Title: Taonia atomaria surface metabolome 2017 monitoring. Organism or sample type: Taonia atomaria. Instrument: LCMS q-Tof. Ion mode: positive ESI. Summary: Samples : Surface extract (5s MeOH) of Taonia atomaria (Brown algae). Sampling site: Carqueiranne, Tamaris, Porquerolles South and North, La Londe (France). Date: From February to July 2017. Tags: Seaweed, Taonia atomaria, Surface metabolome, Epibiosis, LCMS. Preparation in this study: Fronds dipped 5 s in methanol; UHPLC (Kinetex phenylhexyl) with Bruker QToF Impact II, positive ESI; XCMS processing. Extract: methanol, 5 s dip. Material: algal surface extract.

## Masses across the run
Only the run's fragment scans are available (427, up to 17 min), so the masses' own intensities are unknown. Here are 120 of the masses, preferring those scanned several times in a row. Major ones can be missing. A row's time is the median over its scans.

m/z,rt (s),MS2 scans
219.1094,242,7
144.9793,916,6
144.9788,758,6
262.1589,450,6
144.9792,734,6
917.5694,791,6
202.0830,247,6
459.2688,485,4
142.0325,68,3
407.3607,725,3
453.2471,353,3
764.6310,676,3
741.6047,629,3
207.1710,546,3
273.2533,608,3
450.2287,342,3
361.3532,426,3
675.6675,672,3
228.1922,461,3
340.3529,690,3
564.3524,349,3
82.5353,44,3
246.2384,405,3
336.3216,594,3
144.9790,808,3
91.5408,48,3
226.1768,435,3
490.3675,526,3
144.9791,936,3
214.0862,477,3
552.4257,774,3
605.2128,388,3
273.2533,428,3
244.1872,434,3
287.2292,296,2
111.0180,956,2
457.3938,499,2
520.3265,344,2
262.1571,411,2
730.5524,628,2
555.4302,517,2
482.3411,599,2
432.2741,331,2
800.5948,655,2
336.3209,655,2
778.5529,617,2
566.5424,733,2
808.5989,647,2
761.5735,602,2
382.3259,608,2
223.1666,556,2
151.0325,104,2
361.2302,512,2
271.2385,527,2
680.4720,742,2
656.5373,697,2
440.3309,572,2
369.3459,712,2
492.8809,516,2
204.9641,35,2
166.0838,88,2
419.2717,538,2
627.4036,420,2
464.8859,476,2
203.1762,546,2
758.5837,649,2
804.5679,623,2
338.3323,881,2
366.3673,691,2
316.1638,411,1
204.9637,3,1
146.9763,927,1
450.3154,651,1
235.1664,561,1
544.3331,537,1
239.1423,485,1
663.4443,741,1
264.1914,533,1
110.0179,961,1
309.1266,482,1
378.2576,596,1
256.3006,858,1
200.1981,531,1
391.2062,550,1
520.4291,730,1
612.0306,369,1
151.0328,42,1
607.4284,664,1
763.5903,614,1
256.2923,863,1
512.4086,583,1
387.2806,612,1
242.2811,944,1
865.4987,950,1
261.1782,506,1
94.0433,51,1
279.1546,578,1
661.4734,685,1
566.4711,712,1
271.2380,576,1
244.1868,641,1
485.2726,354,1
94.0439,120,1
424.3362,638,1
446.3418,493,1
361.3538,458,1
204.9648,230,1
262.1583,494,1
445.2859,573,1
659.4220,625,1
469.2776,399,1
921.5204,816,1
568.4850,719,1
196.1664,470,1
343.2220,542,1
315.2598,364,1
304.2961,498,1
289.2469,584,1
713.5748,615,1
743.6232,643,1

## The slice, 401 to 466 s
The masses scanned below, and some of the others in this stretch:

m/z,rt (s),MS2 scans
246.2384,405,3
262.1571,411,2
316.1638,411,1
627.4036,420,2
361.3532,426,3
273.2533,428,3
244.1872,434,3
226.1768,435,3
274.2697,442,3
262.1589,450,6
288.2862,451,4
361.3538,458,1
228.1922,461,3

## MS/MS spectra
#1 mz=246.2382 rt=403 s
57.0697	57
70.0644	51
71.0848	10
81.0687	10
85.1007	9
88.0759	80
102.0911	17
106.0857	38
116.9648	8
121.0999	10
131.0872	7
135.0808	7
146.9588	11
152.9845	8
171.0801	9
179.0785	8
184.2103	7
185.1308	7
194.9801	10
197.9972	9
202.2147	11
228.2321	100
No confident match or formula.

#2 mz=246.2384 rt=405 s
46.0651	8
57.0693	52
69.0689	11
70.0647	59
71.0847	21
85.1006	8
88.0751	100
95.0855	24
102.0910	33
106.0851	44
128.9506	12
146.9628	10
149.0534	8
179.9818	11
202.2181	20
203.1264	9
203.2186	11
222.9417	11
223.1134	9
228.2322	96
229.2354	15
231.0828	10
By mass alone: 46.0651 C2H8N+.

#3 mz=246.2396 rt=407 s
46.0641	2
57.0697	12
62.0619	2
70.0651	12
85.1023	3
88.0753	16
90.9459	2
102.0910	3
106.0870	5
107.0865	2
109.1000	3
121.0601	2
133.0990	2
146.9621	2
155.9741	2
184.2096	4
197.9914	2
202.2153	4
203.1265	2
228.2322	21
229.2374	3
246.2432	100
Best ion formula, uncertain: C14H32NO2+. Confidence 0.79.
Assigned peaks: 246.2432 C14H32NO2+ (precursor); 228.2322 C14H30NO+ (H2O lost); 202.2153 C12H28NO+ (C2H4O lost); 106.0870 C4H12NO2+; 102.0910 C5H12NO+; 88.0753 C4H10NO+; 70.0651 C4H8N+; 57.0697 C4H9+; 46.0641 C2H8N+
Chance of each structure: 2-[decyl(2-hydroxyethyl)amino]ethanol, CCCCCCCCCCN(CCO)CCO as [M+H]+ (0.34); Myristic acid, CCCCCCCCCCCCCC(=O)O as [M+NH4]+ (0.17); something else (0.49)

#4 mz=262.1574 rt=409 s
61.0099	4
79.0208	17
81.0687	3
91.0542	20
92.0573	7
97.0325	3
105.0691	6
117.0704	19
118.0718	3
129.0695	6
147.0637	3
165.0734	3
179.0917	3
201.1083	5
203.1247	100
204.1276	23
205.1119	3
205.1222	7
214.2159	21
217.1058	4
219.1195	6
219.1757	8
By mass alone: 129.0695 C10H9+, 117.0704 C9H9+, 105.0691 C8H9+, 91.0542 C7H7+.

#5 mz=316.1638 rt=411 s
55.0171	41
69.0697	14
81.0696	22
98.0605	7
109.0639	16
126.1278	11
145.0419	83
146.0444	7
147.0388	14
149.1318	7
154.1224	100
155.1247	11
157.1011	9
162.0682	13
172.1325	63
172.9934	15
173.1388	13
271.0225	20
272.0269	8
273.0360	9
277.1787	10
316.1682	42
Best ion formula, uncertain: C17H22N3O3+. Confidence 0.52.
Assigned peaks: 316.1682 C17H22N3O3+ (precursor); 172.1325 C9H18NO2+; 162.0682 C10H10O2+•; 157.1011 C12H13+; 154.1224 C9H16NO+; 149.1318 C11H17+; 126.1278 C8H16N+; 109.0639 C7H9O+; 98.0605 C5H8NO+; 81.0696 C6H9+; 69.0697 C5H9+; 55.0171 C3H3O+
Chance of each structure for C17H21N3O3 [M+H]+: CCC1CCCCN1C(=O)COC(=O)c1n[nH]c2ccccc12 (0.09); CC1CC(C)CN(C(=O)COC(=O)c2n[nH]c3ccccc23)C1 (0.05); something else (0.86)

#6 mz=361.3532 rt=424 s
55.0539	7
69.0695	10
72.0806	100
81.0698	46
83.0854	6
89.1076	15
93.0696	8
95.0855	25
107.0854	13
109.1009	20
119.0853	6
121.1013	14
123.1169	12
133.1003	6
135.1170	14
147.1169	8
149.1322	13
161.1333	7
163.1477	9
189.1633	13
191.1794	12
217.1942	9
Best ion formula, uncertain: C24H45N2+. Confidence 0.54.
Assigned peaks: 217.1942 C16H25+; 191.1794 C14H23+; 189.1633 C14H21+; 163.1477 C12H19+; 161.1333 C12H17+; 149.1322 C11H17+; 147.1169 C11H15+; 135.1170 C10H15+; 133.1003 C10H13+; 123.1169 C9H15+; 121.1013 C9H13+; 119.0853 C9H11+; 109.1009 C8H13+; 107.0854 C8H11+; 95.0855 C7H11+; 93.0696 C7H9+; 89.1076 C4H13N2+; 83.0854 C6H11+; 81.0698 C6H9+; 72.0806 C4H10N+; 69.0695 C5H9+; 55.0539 C4H7+

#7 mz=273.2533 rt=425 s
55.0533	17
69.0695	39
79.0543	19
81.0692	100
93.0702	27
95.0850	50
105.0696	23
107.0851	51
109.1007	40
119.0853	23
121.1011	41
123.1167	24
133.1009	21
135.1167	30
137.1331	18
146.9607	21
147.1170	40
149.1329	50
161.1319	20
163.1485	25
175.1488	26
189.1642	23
Composition C20H33+; not identified further. Confidence 1.00.
Assigned peaks: 189.1642 C14H21+ (C6H12 lost); 175.1488 C13H19+ (C7H14 lost); 163.1485 C12H19+; 161.1319 C12H17+; 149.1329 C11H17+; 147.1170 C11H15+; 137.1331 C10H17+; 135.1167 C10H15+; 133.1009 C10H13+; 123.1167 C9H15+; 121.1011 C9H13+; 119.0853 C9H11+; 109.1007 C8H13+; 107.0851 C8H11+; 105.0696 C8H9+; 95.0850 C7H11+; 93.0702 C7H9+; 81.0692 C6H9+; 79.0543 C6H7+; 69.0695 C5H9+; 55.0533 C4H7+

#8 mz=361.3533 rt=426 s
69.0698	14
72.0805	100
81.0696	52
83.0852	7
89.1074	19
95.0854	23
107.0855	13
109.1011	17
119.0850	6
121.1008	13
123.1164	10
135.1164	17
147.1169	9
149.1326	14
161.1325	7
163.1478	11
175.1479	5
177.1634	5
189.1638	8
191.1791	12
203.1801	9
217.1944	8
Best ion formula, uncertain: C24H45N2+. Confidence 0.54.
Assigned peaks: 217.1944 C16H25+; 203.1801 C15H23+; 191.1791 C14H23+; 189.1638 C14H21+; 177.1634 C13H21+; 175.1479 C13H19+; 163.1478 C12H19+; 161.1325 C12H17+; 149.1326 C11H17+; 147.1169 C11H15+; 135.1164 C10H15+; 123.1164 C9H15+; 121.1008 C9H13+; 119.0850 C9H11+; 109.1011 C8H13+; 107.0855 C8H11+; 95.0854 C7H11+; 89.1074 C4H13N2+; 83.0852 C6H11+; 81.0696 C6H9+; 72.0805 C4H10N+; 69.0698 C5H9+

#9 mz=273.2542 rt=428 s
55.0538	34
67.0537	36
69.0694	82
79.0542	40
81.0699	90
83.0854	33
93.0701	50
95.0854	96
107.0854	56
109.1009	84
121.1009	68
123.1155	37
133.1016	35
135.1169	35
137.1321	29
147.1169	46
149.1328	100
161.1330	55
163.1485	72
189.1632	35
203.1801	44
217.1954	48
Composition C20H33+; not identified further. Confidence 1.00.
Assigned peaks: 217.1954 C16H25+ (C4H8 lost); 203.1801 C15H23+ (C5H10 lost); 189.1632 C14H21+ (C6H12 lost); 163.1485 C12H19+; 161.1330 C12H17+; 149.1328 C11H17+; 147.1169 C11H15+; 137.1321 C10H17+; 135.1169 C10H15+; 133.1016 C10H13+; 121.1009 C9H13+; 109.1009 C8H13+; 107.0854 C8H11+; 95.0854 C7H11+; 93.0701 C7H9+; 83.0854 C6H11+; 81.0699 C6H9+; 79.0542 C6H7+; 69.0694 C5H9+; 67.0537 C5H7+; 55.0538 C4H7+

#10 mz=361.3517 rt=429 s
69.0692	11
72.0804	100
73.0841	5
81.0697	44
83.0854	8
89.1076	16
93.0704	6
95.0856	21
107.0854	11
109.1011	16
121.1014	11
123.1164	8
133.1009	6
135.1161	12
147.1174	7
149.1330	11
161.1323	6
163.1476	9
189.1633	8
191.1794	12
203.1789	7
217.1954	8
By mass alone: 161.1323 C12H17+, 149.1330 C11H17+, 147.1174 C11H15+, 135.1161 C10H15+, 133.1009 C10H13+, 123.1164 C9H15+, 121.1014 C9H13+, 109.1011 C8H13+, 107.0854 C8H11+, 95.0856 C7H11+, 93.0704 C7H9+, 89.1076 C4H13N2+, 83.0854 C6H11+, 81.0697 C6H9+, 72.0804 C4H10N+, 69.0692 C5H9+.

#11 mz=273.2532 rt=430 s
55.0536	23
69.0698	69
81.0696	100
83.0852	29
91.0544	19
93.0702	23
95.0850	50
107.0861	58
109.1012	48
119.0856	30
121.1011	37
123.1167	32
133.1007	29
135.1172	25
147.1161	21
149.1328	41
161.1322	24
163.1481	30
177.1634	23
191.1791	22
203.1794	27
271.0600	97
By mass alone: 123.1167 C9H15+, 95.0850 C7H11+, 83.0852 C6H11+, 81.0696 C6H9+, 69.0698 C5H9+, 55.0536 C4H7+.

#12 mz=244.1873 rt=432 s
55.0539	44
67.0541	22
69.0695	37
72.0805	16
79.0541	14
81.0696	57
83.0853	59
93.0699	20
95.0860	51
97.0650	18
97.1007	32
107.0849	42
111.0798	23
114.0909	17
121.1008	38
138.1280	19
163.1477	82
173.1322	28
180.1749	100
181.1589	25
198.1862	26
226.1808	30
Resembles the [M+H]+ spectrum of Brassylic acid (O=C(O)CCCCCCCCCCCC(=O)O, m/z 245.1747); the precursor differs by +HN -O. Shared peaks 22, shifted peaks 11. Formula C13H25NO3, [M+H]+. Likely change: O replaced by NH (such as acid to amide). Treat the relationship as a lead only.
Assigned peaks: 226.1808 C13H24NO2+ (H2O lost); 198.1862 C12H24NO+ (CH2O2 lost); 181.1589 C12H21O+ (CH5NO2 lost); 180.1749 C12H22N+ (CH2O2 + H2O lost); 173.1322 C13H17+; 163.1477 C12H19+; 138.1280 C9H16N+; 121.1008 C9H13+; 114.0909 C6H12NO+; 111.0798 C7H11O+; 107.0849 C8H11+; 97.1007 C7H13+; 97.0650 C6H9O+; 95.0860 C7H11+; 93.0699 C7H9+; 83.0853 C6H11+; 81.0696 C6H9+; 79.0541 C6H7+; 72.0805 C4H10N+; 69.0695 C5H9+; 67.0541 C5H7+; 55.0539 C4H7+

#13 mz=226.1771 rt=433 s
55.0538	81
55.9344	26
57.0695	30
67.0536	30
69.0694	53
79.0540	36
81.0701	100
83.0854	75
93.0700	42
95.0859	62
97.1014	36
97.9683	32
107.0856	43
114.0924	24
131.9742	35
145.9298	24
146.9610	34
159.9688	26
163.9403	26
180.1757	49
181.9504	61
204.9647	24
Elutes with scan 12, and together they fit one molecule, C13H25NO3, as [M+H]+ there and [M+H-H2O]+ here. That would make the ion C13H24NO2+.
Assigned peaks: 107.0856 C8H11+; 97.1014 C7H13+; 95.0859 C7H11+; 93.0700 C7H9+; 83.0854 C6H11+; 81.0701 C6H9+; 79.0540 C6H7+; 69.0694 C5H9+; 67.0536 C5H7+; 57.0695 C4H9+; 55.0538 C4H7+

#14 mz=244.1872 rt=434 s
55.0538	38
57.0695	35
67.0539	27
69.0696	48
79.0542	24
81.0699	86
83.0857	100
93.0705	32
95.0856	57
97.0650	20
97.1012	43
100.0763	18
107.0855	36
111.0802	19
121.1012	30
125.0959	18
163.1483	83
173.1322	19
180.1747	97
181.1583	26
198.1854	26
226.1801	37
Level 3: related to the [M+H]+ ion of Brassylic acid, O=C(O)CCCCCCCCCCCC(=O)O, with +HN -O (-0.9840 Da). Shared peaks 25, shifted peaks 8. So [M+H]+ of C13H25NO3. Likely change: O replaced by NH (such as acid to amide). The scaffold is a hypothesis.
Assigned peaks: 226.1801 C13H24NO2+ (H2O lost); 198.1854 C12H24NO+ (CH2O2 lost); 181.1583 C12H21O+ (CH5NO2 lost); 180.1747 C12H22N+ (CH2O2 + H2O lost); 173.1322 C13H17+; 163.1483 C12H19+; 125.0959 C8H13O+; 121.1012 C9H13+; 111.0802 C7H11O+; 107.0855 C8H11+; 100.0763 C5H10NO+; 97.1012 C7H13+; 97.0650 C6H9O+; 95.0856 C7H11+; 93.0705 C7H9+; 83.0857 C6H11+; 81.0699 C6H9+; 79.0542 C6H7+; 69.0696 C5H9+; 67.0539 C5H7+; 57.0695 C4H9+; 55.0538 C4H7+

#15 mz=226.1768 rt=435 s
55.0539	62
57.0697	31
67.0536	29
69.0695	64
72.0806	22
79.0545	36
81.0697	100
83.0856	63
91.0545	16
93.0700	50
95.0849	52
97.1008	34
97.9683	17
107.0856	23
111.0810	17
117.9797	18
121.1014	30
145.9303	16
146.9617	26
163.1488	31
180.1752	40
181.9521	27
Elutes with scan 12, and the two masses fit one molecule, C13H25NO3, as [M+H]+ there and [M+H-H2O]+ here. The ion is then C13H24NO2+.
Assigned peaks: 180.1752 C12H22N+ (CH2O2 lost); 163.1488 C12H19+ (CH5NO2 lost); 121.1014 C9H13+; 111.0810 C7H11O+; 107.0856 C8H11+; 97.1008 C7H13+; 95.0849 C7H11+; 93.0700 C7H9+; 83.0856 C6H11+; 81.0697 C6H9+; 79.0545 C6H7+; 72.0806 C4H10N+; 69.0695 C5H9+; 67.0536 C5H7+; 57.0697 C4H9+; 55.0539 C4H7+

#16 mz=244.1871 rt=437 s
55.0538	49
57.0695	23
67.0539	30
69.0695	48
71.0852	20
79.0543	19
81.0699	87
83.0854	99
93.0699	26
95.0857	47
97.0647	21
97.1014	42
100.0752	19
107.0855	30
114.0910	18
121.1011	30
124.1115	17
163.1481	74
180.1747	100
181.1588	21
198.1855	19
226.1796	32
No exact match. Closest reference: Brassylic acid, O=C(O)CCCCCCCCCCCC(=O)O ([M+H]+ 245.1747), shifted by -0.9840 (+HN -O). (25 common, 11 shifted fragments) Ion C13H26NO3+, neutral C13H25NO3. Likely change: O replaced by NH (such as acid to amide). The link is tentative.
Assigned peaks: 226.1796 C13H24NO2+ (H2O lost); 198.1855 C12H24NO+ (CH2O2 lost); 181.1588 C12H21O+ (CH5NO2 lost); 180.1747 C12H22N+ (CH2O2 + H2O lost); 163.1481 C12H19+; 124.1115 C8H14N+; 121.1011 C9H13+; 114.0910 C6H12NO+; 107.0855 C8H11+; 100.0752 C5H10NO+; 97.1014 C7H13+; 97.0647 C6H9O+; 95.0857 C7H11+; 93.0699 C7H9+; 83.0854 C6H11+; 81.0699 C6H9+; 79.0543 C6H7+; 71.0852 C5H11+; 69.0695 C5H9+; 67.0539 C5H7+; 57.0695 C4H9+; 55.0538 C4H7+

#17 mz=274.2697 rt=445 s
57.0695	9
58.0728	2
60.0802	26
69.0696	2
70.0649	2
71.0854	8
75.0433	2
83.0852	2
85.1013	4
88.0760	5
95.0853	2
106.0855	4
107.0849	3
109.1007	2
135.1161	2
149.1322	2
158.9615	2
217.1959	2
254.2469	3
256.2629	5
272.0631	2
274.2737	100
Best ion formula, uncertain: C16H36NO2+. Confidence 0.80.
Assigned peaks: 274.2737 C16H36NO2+ (precursor); 256.2629 C16H34NO+ (H2O lost); 149.1322 C11H17+; 135.1161 C10H15+; 109.1007 C8H13+; 107.0849 C8H11+; 106.0855 C4H12NO2+; 95.0853 C7H11+; 88.0760 C4H10NO+; 85.1013 C6H13+; 83.0852 C6H11+; 75.0433 C3H7O2+; 71.0854 C5H11+; 70.0649 C4H8N+; 69.0696 C5H9+; 60.0802 C3H10N+; 57.0695 C4H9+

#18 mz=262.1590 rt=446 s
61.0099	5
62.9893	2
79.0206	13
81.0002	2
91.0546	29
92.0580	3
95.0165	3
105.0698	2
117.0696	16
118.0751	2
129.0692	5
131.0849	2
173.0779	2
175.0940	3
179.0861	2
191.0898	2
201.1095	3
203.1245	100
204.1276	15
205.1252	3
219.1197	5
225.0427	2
By mass alone: 129.0692 C10H9+, 117.0696 C9H9+, 91.0546 C7H7+.

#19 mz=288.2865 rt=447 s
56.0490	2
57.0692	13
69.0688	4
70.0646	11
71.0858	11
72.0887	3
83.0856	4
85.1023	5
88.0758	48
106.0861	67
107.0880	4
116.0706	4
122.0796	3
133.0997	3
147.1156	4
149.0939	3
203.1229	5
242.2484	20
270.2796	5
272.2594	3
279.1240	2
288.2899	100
Composition C17H38NO2+; not identified further. Confidence 1.00.
Assigned peaks: 288.2899 C17H38NO2+ (precursor); 270.2796 C17H36NO+ (H2O lost); 242.2484 C15H32NO+ (C2H6O lost); 83.0856 C6H11+; 71.0858 C5H11+; 57.0692 C4H9+

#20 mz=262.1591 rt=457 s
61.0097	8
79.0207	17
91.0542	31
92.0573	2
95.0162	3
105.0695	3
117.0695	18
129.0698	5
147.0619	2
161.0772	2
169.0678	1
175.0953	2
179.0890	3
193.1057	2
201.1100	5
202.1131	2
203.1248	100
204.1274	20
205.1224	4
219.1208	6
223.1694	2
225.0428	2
By mass alone: 129.0698 C10H9+, 117.0695 C9H9+, 91.0542 C7H7+.

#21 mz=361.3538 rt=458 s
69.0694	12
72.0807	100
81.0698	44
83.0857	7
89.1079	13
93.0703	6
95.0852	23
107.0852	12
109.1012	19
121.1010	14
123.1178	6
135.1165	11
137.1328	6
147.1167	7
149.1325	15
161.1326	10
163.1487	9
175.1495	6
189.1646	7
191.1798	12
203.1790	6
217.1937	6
Best ion formula, uncertain: C24H45N2+. Confidence 0.54.
Assigned peaks: 217.1937 C16H25+; 203.1790 C15H23+; 191.1798 C14H23+; 189.1646 C14H21+; 163.1487 C12H19+; 161.1326 C12H17+; 149.1325 C11H17+; 147.1167 C11H15+; 137.1328 C10H17+; 135.1165 C10H15+; 121.1010 C9H13+; 109.1012 C8H13+; 107.0852 C8H11+; 95.0852 C7H11+; 93.0703 C7H9+; 89.1079 C4H13N2+; 83.0857 C6H11+; 81.0698 C6H9+; 72.0807 C4H10N+; 69.0694 C5H9+

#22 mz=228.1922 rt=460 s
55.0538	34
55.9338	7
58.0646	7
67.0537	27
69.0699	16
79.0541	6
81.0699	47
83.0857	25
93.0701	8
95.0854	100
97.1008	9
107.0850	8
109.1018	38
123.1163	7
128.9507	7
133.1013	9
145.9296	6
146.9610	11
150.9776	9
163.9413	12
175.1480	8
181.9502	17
Composition C13H26NO2+; not identified further. Confidence 0.98.
Assigned peaks: 175.1480 C13H19+ (2 H2O + NH3 lost); 133.1013 C10H13+; 123.1163 C9H15+; 109.1018 C8H13+; 107.0850 C8H11+; 97.1008 C7H13+; 95.0854 C7H11+; 93.0701 C7H9+; 83.0857 C6H11+; 81.0699 C6H9+; 79.0541 C6H7+; 69.0699 C5H9+; 67.0537 C5H7+; 58.0646 C3H8N+; 55.0538 C4H7+

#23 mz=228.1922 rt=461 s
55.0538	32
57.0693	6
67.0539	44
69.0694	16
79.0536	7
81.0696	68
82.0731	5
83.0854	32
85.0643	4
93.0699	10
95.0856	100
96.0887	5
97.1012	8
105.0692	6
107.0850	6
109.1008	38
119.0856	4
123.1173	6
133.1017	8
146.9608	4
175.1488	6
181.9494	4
Composition C13H26NO2+; not identified further. Confidence 1.00.
Assigned peaks: 175.1488 C13H19+ (2 H2O + NH3 lost); 133.1017 C10H13+; 123.1173 C9H15+; 109.1008 C8H13+; 107.0850 C8H11+; 105.0692 C8H9+; 97.1012 C7H13+; 95.0856 C7H11+; 93.0699 C7H9+; 85.0643 C5H9O+; 83.0854 C6H11+; 81.0696 C6H9+; 79.0536 C6H7+; 69.0694 C5H9+; 67.0539 C5H7+; 57.0693 C4H9+; 55.0538 C4H7+

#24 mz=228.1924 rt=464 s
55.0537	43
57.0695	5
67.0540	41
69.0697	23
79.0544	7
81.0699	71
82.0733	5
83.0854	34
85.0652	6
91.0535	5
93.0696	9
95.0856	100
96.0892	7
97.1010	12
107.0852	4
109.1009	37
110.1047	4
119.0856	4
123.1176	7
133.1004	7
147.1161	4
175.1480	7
Composition C13H26NO2+; not identified further. Confidence 1.00.
Assigned peaks: 175.1480 C13H19+ (2 H2O + NH3 lost); 133.1004 C10H13+; 123.1176 C9H15+; 109.1009 C8H13+; 97.1010 C7H13+; 95.0856 C7H11+; 93.0696 C7H9+; 91.0535 C7H7+; 85.0652 C5H9O+; 83.0854 C6H11+; 81.0699 C6H9+; 79.0544 C6H7+; 69.0697 C5H9+; 67.0540 C5H7+; 57.0695 C4H9+; 55.0537 C4H7+

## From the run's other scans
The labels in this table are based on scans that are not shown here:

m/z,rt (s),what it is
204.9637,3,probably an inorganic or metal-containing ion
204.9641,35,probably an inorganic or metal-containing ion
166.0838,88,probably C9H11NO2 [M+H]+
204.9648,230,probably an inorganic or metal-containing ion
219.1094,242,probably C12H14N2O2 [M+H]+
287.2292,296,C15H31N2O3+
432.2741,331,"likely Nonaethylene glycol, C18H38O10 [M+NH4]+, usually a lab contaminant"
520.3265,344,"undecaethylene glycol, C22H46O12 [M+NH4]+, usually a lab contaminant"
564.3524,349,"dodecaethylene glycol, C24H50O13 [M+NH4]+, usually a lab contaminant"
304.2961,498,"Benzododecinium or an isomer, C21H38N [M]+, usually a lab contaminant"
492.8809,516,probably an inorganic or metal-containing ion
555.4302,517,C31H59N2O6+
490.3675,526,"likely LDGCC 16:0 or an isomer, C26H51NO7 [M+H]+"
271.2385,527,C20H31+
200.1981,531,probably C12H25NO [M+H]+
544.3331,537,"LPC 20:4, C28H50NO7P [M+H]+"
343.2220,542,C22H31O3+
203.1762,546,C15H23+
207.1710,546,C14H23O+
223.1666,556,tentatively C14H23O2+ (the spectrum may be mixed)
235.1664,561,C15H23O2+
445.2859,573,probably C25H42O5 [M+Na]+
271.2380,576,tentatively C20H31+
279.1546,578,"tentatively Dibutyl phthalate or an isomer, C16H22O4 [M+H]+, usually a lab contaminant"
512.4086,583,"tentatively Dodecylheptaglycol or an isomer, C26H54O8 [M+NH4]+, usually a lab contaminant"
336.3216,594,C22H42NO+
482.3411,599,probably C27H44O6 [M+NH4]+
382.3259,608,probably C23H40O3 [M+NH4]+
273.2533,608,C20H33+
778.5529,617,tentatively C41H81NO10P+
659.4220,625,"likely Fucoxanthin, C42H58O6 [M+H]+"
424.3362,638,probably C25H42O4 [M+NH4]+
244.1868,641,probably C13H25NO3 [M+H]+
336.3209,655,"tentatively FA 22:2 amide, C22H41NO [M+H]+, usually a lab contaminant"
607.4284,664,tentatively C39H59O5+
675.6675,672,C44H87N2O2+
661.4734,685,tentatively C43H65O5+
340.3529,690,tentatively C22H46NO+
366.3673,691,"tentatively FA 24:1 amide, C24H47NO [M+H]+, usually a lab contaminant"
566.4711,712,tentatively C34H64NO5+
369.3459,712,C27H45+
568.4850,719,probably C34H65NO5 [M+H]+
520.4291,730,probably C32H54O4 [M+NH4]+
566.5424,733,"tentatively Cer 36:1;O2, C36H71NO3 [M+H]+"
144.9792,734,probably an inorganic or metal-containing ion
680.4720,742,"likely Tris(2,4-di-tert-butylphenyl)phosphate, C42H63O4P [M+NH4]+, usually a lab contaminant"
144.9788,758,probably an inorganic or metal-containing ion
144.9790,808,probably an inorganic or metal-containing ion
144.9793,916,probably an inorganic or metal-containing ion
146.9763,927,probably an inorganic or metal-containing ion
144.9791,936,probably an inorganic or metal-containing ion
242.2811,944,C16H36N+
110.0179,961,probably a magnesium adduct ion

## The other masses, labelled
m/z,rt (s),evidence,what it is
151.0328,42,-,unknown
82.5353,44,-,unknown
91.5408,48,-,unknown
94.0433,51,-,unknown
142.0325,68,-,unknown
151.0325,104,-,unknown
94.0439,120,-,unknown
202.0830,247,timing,probably [M+H-NH3]+ of the molecule that gives 219.1094 (C12H14N2O2)
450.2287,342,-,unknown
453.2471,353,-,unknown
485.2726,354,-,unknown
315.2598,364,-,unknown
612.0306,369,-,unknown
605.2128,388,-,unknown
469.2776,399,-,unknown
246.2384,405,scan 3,tentatively C14H32NO2+
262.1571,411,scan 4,unknown
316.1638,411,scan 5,tentatively C17H22N3O3+
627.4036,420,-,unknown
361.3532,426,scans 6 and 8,tentatively C24H45N2+
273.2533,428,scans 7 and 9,C20H33+
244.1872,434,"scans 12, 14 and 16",probably C13H25NO3 [M+H]+
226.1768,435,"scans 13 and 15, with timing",probably [M+H-H2O]+ of the molecule that gives 244.1872 (C13H25NO3)
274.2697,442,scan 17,tentatively C16H36NO2+
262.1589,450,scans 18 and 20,unknown
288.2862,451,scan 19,C17H38NO2+
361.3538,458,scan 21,tentatively C24H45N2+
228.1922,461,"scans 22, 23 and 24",C13H26NO2+
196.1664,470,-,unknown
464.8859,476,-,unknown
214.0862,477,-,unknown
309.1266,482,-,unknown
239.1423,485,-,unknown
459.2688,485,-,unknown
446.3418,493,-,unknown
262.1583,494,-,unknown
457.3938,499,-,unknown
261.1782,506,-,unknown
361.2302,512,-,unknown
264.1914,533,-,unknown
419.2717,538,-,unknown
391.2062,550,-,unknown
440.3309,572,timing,probably [M+NH4]+ of the molecule that gives 445.2859 (C25H42O5)
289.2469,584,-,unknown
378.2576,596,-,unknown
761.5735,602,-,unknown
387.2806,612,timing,probably [M+Na]+ of the molecule that gives 382.3259 (C23H40O3)
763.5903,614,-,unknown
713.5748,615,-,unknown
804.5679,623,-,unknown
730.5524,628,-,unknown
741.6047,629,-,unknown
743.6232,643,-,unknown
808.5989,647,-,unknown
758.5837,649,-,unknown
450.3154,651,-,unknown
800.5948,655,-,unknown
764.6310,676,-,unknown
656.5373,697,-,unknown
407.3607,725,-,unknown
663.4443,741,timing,"probably [M+H]+ of the molecule that gives 680.4720 (likely Tris(2,4-di-tert-butylphenyl)phosphate), usually a lab contaminant"
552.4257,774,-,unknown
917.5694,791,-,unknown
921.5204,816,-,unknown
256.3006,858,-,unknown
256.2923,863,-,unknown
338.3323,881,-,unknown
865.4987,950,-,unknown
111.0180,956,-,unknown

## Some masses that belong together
- At 242 s, 2 masses probably come from one molecule, C12H14N2O2: 219.1094 [M+H]+ and 202.0830 [M+H-NH3]+.
- At 434 s, 2 masses probably come from one molecule, C13H25NO3: 244.1872 [M+H]+ and 226.1768 [M+H-H2O]+.
- At 573 s, 2 masses probably come from one molecule, C25H42O5: 445.2859 [M+Na]+ and 440.3309 [M+NH4]+.
- At 608 s, 2 masses probably come from one molecule, C23H40O3: 382.3259 [M+NH4]+ and 387.2806 [M+Na]+.
- At 742 s, 2 masses probably come from one molecule, likely Tris(2,4-di-tert-butylphenyl)phosphate (C42H63O4P), usually a lab contaminant: 680.4720 [M+NH4]+ and 663.4443 [M+H]+.